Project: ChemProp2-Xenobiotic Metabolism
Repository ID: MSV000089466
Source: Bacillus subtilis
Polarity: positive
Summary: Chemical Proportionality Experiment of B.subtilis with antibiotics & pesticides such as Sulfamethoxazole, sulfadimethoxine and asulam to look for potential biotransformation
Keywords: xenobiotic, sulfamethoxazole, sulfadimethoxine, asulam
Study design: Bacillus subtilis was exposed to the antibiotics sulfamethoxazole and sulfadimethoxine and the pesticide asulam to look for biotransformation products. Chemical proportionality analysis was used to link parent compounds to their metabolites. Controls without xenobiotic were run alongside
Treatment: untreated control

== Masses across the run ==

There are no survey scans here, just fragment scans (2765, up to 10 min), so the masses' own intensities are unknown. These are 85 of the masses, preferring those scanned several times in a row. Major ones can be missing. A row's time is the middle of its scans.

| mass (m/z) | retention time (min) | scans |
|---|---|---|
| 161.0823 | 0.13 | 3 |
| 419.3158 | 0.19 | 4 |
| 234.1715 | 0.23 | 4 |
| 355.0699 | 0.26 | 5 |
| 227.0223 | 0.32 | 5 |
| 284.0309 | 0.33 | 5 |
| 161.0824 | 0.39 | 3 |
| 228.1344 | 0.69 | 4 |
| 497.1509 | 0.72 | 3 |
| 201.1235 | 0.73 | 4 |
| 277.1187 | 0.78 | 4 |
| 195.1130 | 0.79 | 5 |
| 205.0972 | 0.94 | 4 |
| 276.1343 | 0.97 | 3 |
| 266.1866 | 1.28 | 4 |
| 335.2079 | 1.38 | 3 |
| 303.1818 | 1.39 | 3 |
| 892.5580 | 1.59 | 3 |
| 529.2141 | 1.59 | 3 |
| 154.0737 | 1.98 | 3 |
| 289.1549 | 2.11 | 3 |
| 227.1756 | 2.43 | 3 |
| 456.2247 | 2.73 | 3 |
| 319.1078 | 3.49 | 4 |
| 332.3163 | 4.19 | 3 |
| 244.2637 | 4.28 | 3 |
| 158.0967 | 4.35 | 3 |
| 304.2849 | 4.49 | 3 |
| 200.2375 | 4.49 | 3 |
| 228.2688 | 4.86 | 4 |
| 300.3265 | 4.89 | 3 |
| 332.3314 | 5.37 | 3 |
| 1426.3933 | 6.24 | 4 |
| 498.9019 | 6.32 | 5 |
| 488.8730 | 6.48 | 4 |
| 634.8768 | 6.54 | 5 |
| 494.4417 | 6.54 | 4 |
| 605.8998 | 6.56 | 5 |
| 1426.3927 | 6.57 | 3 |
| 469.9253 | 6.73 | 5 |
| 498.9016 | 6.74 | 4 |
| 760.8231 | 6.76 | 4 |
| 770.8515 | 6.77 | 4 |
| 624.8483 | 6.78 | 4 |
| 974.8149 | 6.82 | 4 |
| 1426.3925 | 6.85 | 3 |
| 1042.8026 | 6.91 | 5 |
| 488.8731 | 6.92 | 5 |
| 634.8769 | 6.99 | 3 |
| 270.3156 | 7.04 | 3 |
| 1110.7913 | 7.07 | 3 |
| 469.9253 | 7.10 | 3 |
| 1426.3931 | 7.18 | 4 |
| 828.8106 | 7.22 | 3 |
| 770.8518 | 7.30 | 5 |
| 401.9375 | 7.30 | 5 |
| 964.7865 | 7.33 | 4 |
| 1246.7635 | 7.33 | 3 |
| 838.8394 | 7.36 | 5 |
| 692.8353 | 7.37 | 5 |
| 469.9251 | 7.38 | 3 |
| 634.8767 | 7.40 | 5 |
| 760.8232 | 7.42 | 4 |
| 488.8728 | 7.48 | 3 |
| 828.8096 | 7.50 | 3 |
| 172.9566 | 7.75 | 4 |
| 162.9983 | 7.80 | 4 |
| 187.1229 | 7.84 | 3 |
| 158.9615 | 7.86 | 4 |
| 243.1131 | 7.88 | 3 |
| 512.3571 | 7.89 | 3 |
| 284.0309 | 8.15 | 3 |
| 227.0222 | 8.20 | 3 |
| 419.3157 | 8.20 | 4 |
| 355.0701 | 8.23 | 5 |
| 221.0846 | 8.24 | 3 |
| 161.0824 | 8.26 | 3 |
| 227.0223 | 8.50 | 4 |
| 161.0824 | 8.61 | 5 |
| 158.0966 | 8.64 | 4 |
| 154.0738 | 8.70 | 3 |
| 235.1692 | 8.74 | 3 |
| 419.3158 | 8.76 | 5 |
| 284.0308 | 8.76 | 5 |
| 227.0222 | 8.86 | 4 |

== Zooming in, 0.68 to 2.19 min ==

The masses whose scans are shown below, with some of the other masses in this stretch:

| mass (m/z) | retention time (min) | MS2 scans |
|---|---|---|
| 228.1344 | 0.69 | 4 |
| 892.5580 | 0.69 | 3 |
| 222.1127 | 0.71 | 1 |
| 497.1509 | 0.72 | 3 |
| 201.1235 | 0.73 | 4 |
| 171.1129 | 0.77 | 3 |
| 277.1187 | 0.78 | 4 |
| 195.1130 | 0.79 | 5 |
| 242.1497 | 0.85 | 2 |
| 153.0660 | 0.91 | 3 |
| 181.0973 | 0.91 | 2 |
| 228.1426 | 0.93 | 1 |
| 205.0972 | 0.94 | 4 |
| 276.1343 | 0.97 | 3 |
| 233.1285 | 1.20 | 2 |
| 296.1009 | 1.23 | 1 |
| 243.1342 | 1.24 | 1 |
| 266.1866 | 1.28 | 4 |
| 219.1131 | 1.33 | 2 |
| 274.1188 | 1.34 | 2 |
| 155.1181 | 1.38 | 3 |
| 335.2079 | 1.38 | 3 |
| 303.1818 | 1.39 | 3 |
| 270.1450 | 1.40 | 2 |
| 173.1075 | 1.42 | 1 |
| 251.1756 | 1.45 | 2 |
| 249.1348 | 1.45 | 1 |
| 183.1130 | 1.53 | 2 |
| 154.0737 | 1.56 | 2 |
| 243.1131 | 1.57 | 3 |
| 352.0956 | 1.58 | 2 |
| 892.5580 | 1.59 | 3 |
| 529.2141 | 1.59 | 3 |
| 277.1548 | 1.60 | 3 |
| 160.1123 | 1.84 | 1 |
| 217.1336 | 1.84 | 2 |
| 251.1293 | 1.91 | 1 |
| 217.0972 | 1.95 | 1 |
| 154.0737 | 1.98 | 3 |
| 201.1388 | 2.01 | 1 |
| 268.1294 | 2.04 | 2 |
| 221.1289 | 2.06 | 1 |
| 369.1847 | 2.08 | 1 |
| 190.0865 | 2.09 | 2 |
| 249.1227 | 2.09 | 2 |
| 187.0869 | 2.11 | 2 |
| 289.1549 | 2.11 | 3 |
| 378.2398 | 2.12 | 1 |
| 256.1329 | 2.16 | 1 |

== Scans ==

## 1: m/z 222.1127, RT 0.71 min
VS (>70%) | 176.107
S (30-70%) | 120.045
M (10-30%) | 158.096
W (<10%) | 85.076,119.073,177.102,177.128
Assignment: Tentatively 2-(2-oxopropylamino)-3-phenylpropanoic acid, CC(=O)CNC(Cc1ccccc1)C(=O)O (C12H15NO3, [M+H]+). Estimated probability 0.52.
Possible structures for C12H15NO3 [M+H]+ (probability):
2-(2-oxopropylamino)-3-phenylpropanoic acid, CC(=O)CNC(Cc1ccccc1)C(=O)O 0.52
not listed 0.48
Annotated peaks:
176.107: C11H14NO+ (CH2O2 lost)
158.096: C11H12N+ (CH2O2 + H2O lost)
120.045: C7H6NO+

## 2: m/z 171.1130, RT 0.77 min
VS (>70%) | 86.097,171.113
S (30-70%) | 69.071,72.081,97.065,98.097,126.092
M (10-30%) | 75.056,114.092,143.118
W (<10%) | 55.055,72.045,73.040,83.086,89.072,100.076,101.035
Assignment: The ion is C8H15N2O2+. Estimated probability 1.00.
Possible structures for C8H14N2O2 [M+H]+ (probability):
2-methyl-5-propan-2-yl-2,5-dihydropyrazine-3,6-diol, CC1N=C(O)C(C(C)C)N=C1O 0.22
3-(2-methylpropyl)piperazine-2,5-dione, CC(C)CC1NC(=O)CNC1=O 0.04
not listed 0.74
Annotated peaks:
171.113: precursor
143.118: C7H15N2O+ (CO lost)
126.092: C7H12NO+ (CH3NO lost)
114.092: C6H12NO+ (C2H3NO lost)
100.076: C5H10NO+ (C3H5NO lost)
98.097: C6H12N+ (C2H3NO2 lost)
97.065: C6H9O+ (C2H6N2O lost)
89.072: C3H9N2O+ (C5H6O lost)
86.097: C5H12N+ (C3H3NO2 lost)
83.086: C6H11+ (C2H4N2O2 lost)
75.056: C2H7N2O+ (C6H8O lost)
72.081: C4H10N+ (C4H5NO2 lost)
72.045: C3H6NO+ (C5H9NO lost)
69.071: C5H9+
55.055: C4H7+

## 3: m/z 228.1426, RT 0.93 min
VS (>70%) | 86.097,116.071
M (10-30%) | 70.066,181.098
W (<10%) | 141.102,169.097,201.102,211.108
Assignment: C11H19N2O3+; most likely C11H18N2O3 as [M+H]+. No structure assigned. The selected precursor is its M+1 isotope peak. Estimated probability 0.78.

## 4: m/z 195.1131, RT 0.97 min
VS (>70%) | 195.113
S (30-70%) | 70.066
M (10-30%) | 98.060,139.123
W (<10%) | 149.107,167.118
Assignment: The ion is C10H15N2O2+. Estimated probability 1.00.
Annotated peaks:
195.113: precursor
167.118: C9H15N2O+ (CO lost)
139.123: C8H15N2+ (C2O2 lost)
98.060: C5H8NO+ (C5H7NO lost)
70.066: C4H8N+

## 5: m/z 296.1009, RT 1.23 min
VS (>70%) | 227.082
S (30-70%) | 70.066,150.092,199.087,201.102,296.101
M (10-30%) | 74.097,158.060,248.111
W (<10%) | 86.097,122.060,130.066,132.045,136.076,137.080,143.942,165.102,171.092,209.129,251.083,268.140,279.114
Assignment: C14H15N3NaO3+; most likely C14H15N3O3 as [M+Na]+. No structure assigned. Another ion of the same compound would help confirm this. Estimated probability 0.91.
Annotated peaks:
296.101: precursor
227.082: C13H11N2O2+ (CH4NNaO lost)
201.102: C12H13N2O+ (C2H2NNaO2 lost)
199.087: C12H11N2O+ (C2H4NNaO2 lost)
171.092: C11H11N2+
165.102: C9H13N2O+
158.060: C10H8NO+
150.092: C9H12NO+
136.076: C8H10NO+
132.045: C8H6NO+
130.066: C9H8N+
122.060: C7H8NO+
70.066: C4H8N+

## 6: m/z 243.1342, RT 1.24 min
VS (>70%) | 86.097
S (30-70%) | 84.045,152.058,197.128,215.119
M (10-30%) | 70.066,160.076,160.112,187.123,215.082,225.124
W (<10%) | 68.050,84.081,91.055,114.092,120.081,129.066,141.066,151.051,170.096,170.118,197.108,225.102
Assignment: C11H19N2O4+; most likely C11H18N2O4 as [M+H]+. No structure assigned. Estimated probability 0.96.
Possible structures for C11H18N2O4 [M+H]+ (probability):
CC(C)CC1NC(=O)C(CCC(=O)O)NC1=O 0.16
not listed 0.84
Annotated peaks:
225.124: C11H17N2O3+ (H2O lost)
197.128: C10H17N2O2+ (CH2O2 lost)
160.076: C10H10NO+
152.058: C7H8N2O2+•
141.066: C6H9N2O2+
129.066: C5H9N2O2+
120.081: C8H10N+
91.055: C7H7+
86.097: C5H12N+
84.081: C5H10N+
84.045: C4H6NO+
70.066: C4H8N+
68.050: C4H6N+

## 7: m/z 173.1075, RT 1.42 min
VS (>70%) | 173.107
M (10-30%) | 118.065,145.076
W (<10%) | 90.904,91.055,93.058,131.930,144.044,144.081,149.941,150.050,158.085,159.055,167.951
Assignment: The ion is C11H13N2+. Estimated probability 1.00.
Annotated peaks:
173.107: precursor
145.076: C9H9N2+ (C2H4 lost)
144.081: C10H10N+ (CH3N lost)
118.065: C8H8N+ (C3H5N lost)
93.058: C6H7N+•
91.055: C7H7+ (C4H6N2 lost)

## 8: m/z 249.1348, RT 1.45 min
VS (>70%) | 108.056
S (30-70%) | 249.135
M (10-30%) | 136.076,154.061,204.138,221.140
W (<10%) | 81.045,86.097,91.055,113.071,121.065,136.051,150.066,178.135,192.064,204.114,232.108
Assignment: C12H17N4O2+; most likely C12H16N4O2 as [M+H]+. No structure assigned. Estimated probability 0.96. Class: Carboxylic acids and derivatives.
Possible structures for C12H16N4O2 [M+H]+ (probability):
JBIR-74, CCC(C)C1NC(=O)C(=Cc2cnc[nH]2)NC1=O 0.34
CC(C)CC1NC(=O)C(=Cc2c[nH]cn2)NC1=O (in silico) 0.07
not listed 0.59
Annotated peaks:
249.135: precursor
204.138: C11H16N4+•
178.135: C10H16N3+ (C2HNO2 lost)
154.061: C6H8N3O2+ (C6H9N lost)
136.076: C8H10NO+
136.051: C6H6N3O+
121.065: C8H9O+
113.071: C5H9N2O+
108.056: C5H6N3+
86.097: C5H12N+
81.045: C4H5N2+

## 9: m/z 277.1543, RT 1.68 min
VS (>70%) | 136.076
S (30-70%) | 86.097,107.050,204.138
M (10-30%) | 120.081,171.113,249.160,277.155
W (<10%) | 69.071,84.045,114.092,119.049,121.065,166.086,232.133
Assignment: The ion is C15H21N2O3+. Estimated probability 1.00.
Possible structures (probability):
Cyclo(Tyr-Leu), CC(C)CC1NC(=O)C(Cc2ccc(O)cc2)NC1=O as [M+H]+ 0.22
CCC(C)C1NC(=O)C(Cc2ccc(O)cc2)NC1=O as [M+H]+ 0.21
H-Leu-Tyr-OH, CC(C)CC(N)C(=O)NC(Cc1ccc(O)cc1)C(=O)O as [M+H-H2O]+ 0.03
not listed 0.54
Annotated peaks:
277.155: precursor
249.160: C14H21N2O2+ (CO lost)
232.133: C14H18NO2+ (CH3NO lost)
204.138: C13H18NO+ (C2H3NO2 lost)
171.113: C8H15N2O2+
166.086: C9H12NO2+
136.076: C8H10NO+
121.065: C8H9O+
120.081: C8H10N+
114.092: C6H12NO+
107.050: C7H7O+
86.097: C5H12N+
84.045: C4H6NO+

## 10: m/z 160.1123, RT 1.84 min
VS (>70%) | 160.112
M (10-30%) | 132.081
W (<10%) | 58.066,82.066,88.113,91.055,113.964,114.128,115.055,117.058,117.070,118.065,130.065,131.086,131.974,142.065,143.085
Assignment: The ion is C11H14N+. Estimated probability 0.98.
Annotated peaks:
160.112: precursor
143.085: C11H11+ (NH3 lost)
132.081: C9H10N+ (C2H4 lost)
131.086: C10H11+ (CH3N lost)
130.065: C9H8N+ (C2H6 lost)
118.065: C8H8N+ (C3H6 lost)
117.070: C9H9+ (C2H5N lost)
115.055: C9H7+ (C2H7N lost)
91.055: C7H7+ (C4H7N lost)
82.066: C5H8N+ (C6H6 lost)
58.066: C3H8N+

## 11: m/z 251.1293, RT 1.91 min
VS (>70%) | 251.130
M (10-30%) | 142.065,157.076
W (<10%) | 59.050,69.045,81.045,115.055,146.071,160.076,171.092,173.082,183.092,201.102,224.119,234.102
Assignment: C15H15N4+; most likely C15H14N4 as [M+H]+. No structure assigned. Estimated probability 0.83.
Annotated peaks:
251.130: precursor
234.102: C15H12N3+ (NH3 lost)
224.119: C14H14N3+ (HCN lost)
183.092: C12H11N2+ (C3H4N2 lost)
173.082: C9H9N4+ (C6H6 lost)
171.092: C11H11N2+ (C4H4N2 lost)
157.076: C10H9N2+ (C5H6N2 lost)
146.071: C8H8N3+
142.065: C10H8N+
115.055: C9H7+
81.045: C4H5N2+

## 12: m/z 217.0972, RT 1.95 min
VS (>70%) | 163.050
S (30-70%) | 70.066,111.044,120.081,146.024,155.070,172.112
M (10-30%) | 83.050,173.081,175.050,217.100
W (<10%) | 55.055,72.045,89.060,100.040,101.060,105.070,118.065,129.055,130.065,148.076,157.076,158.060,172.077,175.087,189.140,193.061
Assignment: The ion is C12H13N2O2+. Another ion of the same compound would help confirm this. Estimated probability 0.96.
Annotated peaks:
217.100: precursor
175.050: C9H7N2O2+ (C3H6 lost)
163.050: C8H7N2O2+ (C4H6 lost)
148.076: C9H10NO+ (C3H3NO lost)
130.065: C9H8N+ (C3H5NO2 lost)
120.081: C8H10N+ (C4H3NO2 lost)
118.065: C8H8N+ (C4H5NO2 lost)
111.044: C6H7O2+
105.070: C8H9+
101.060: C5H9O2+
100.040: C4H6NO2+
83.050: C5H7O+
72.045: C3H6NO+
70.066: C4H8N+
55.055: C4H7+

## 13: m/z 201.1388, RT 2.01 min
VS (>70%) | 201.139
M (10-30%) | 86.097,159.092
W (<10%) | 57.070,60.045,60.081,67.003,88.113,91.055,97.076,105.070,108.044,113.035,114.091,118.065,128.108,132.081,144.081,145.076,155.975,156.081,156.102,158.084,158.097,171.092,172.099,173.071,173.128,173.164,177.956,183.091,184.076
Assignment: The ion is C13H17N2+. Estimated probability 0.93.
Annotated peaks:
201.139: precursor
172.099: C11H12N2+•
171.092: C11H11N2+ (C2H6 lost)
159.092: C10H11N2+ (C3H6 lost)
158.097: C11H12N+ (C2H5N lost)
158.084: C10H10N2+•
156.081: C11H10N+ (C2H7N lost)
145.076: C9H9N2+ (C4H8 lost)
144.081: C10H10N+ (C3H7N lost)
132.081: C9H10N+ (C4H7N lost)
118.065: C8H8N+ (C5H9N lost)
105.070: C8H9+ (C5H8N2 lost)
97.076: C5H9N2+
91.055: C7H7+
86.097: C5H12N+
60.081: C3H10N+
57.070: C4H9+

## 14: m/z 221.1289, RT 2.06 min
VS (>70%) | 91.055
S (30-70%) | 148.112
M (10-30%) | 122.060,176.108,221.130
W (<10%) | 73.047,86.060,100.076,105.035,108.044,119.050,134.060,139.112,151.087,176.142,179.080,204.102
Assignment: C12H17N2O2+; most likely C12H16N2O2 as [M+H]+. No structure assigned. Estimated probability 0.90.
Annotated peaks:
221.130: precursor
204.102: C12H14NO2+ (NH3 lost)
176.108: C11H14NO+ (CH3NO lost)
151.087: C8H11N2O+ (C4H6O lost)
148.112: C10H14N+ (C2H3NO2 lost)
139.112: C9H15O+ (C3H2N2O lost)
134.060: C8H8NO+ (C4H9NO lost)
122.060: C7H8NO+ (C5H9NO lost)
108.044: C6H6NO+
105.035: C7H5O+
91.055: C7H7+
86.060: C4H8NO+

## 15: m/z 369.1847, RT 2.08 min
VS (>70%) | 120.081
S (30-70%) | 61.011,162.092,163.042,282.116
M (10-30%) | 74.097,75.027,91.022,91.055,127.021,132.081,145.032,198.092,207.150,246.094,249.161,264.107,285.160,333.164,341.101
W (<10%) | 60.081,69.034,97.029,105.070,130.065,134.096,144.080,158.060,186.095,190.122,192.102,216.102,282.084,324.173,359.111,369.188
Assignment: C18H29N2O4S+; most likely C18H28N2O4S as [M+H]+. No structure assigned. Estimated probability 0.93. Class: Carboxylic acids and derivatives.
Annotated peaks:
369.188: precursor
333.164: C18H25N2O2S+ (2 H2O lost)
285.160: C17H21N2O2+
282.116: C14H20NO3S+ (C4H9NO lost)
264.107: C14H18NO2S+
249.161: C14H21N2O2+
216.102: C13H14NO2+
207.150: C12H19N2O+
198.092: C13H12NO+
192.102: C11H14NO2+
186.095: C9H16NOS+
163.042: C6H11O3S+
162.092: C10H12NO+
158.060: C10H8NO+
145.032: C6H9O2S+
134.096: C9H12N+
132.081: C9H10N+
130.065: C9H8N+
127.021: C6H7OS+
120.081: C8H10N+
105.070: C8H9+
97.029: C5H5O2+
91.055: C7H7+
91.022: C3H7OS+
75.027: C3H7S+
74.097: C4H12N+
69.034: C4H5O+
61.011: C2H5S+
60.081: C3H10N+

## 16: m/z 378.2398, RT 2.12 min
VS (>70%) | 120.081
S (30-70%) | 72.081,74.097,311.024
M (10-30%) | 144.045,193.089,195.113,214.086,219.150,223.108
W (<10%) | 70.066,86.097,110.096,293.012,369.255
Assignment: Small ions: 144.045 C9H6NO+, 120.081 C8H10N+, 110.096 C7H12N+, 86.097 C5H12N+, 74.097 C4H12N+, 70.066 C4H8N+.

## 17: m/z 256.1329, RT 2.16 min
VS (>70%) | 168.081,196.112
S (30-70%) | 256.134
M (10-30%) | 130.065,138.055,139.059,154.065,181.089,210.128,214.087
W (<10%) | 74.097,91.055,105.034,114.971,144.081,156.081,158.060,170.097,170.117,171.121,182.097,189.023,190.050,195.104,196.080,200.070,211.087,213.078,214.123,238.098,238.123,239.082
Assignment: The ion is C16H18NO2+. Estimated probability 0.99.
Annotated peaks:
256.134: precursor
238.123: C16H16NO+ (H2O lost)
214.087: C13H12NO2+ (C3H6 lost)
210.128: C15H16N+ (CH2O2 lost)
200.070: C12H10NO2+ (C4H8 lost)
196.112: C14H14N+ (C2H4O2 lost)
182.097: C13H12N+ (C3H6O2 lost)
181.089: C13H11N+•
170.097: C12H12N+ (C4H6O2 lost)
168.081: C12H10N+ (C4H8O2 lost)
158.060: C10H8NO+ (C6H10O lost)
156.081: C11H10N+
154.065: C11H8N+
144.081: C10H10N+
138.055: C7H8NO2+
130.065: C9H8N+
105.034: C7H5O+
74.097: C4H12N+

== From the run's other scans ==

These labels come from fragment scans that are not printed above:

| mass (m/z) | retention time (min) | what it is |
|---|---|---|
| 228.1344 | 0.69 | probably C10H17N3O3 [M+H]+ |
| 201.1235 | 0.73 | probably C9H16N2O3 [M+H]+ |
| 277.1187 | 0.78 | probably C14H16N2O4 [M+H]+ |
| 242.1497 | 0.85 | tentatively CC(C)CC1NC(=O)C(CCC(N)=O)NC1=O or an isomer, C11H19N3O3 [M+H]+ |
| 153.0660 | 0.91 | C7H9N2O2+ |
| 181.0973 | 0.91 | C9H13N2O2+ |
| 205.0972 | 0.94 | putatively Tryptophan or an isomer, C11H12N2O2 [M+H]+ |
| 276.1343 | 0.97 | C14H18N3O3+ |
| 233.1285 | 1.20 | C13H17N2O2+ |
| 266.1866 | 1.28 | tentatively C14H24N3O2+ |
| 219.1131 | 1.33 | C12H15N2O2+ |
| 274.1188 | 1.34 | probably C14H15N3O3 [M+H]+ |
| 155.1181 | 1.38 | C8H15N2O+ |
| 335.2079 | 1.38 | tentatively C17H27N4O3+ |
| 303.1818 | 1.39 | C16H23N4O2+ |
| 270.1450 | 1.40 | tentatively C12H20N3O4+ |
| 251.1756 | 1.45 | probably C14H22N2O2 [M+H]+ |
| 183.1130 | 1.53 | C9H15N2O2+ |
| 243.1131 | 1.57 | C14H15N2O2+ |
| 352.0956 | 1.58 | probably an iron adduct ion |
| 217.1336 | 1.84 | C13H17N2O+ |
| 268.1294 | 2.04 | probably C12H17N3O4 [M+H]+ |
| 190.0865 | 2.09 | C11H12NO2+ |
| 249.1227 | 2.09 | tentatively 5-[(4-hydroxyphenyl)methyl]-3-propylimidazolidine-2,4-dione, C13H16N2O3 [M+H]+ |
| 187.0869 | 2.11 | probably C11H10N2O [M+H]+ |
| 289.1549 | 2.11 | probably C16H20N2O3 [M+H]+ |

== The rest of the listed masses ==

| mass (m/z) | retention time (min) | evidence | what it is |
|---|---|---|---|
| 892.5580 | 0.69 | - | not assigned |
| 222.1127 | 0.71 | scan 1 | tentatively 2-(2-oxopropylamino)-3-phenylpropanoic acid, C12H15NO3 [M+H]+ |
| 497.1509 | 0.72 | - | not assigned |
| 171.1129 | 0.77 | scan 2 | C8H15N2O2+ |
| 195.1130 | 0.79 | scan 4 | C10H15N2O2+ |
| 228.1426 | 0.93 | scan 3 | perhaps an isotope peak of C11H19N2O3+ |
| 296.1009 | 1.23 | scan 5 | probably C14H15N3O3 [M+Na]+ |
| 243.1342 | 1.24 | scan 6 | probably C11H18N2O4 [M+H]+ |
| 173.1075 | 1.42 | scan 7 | C11H13N2+ |
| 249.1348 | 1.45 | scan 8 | probably C12H16N4O2 [M+H]+ |
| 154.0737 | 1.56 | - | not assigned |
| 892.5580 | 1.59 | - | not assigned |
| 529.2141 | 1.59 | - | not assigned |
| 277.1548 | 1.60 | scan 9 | C15H21N2O3+ |
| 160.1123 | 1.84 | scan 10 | C11H14N+ |
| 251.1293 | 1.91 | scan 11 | probably C15H14N4 [M+H]+ |
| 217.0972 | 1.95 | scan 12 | probably C12H13N2O2+ |
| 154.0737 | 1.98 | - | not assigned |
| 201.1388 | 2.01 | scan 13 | C13H17N2+ |
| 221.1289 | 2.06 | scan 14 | probably C12H16N2O2 [M+H]+ |
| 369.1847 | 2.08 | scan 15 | probably C18H28N2O4S [M+H]+ |
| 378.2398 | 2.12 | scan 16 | not assigned |
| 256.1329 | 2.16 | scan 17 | C16H18NO2+ |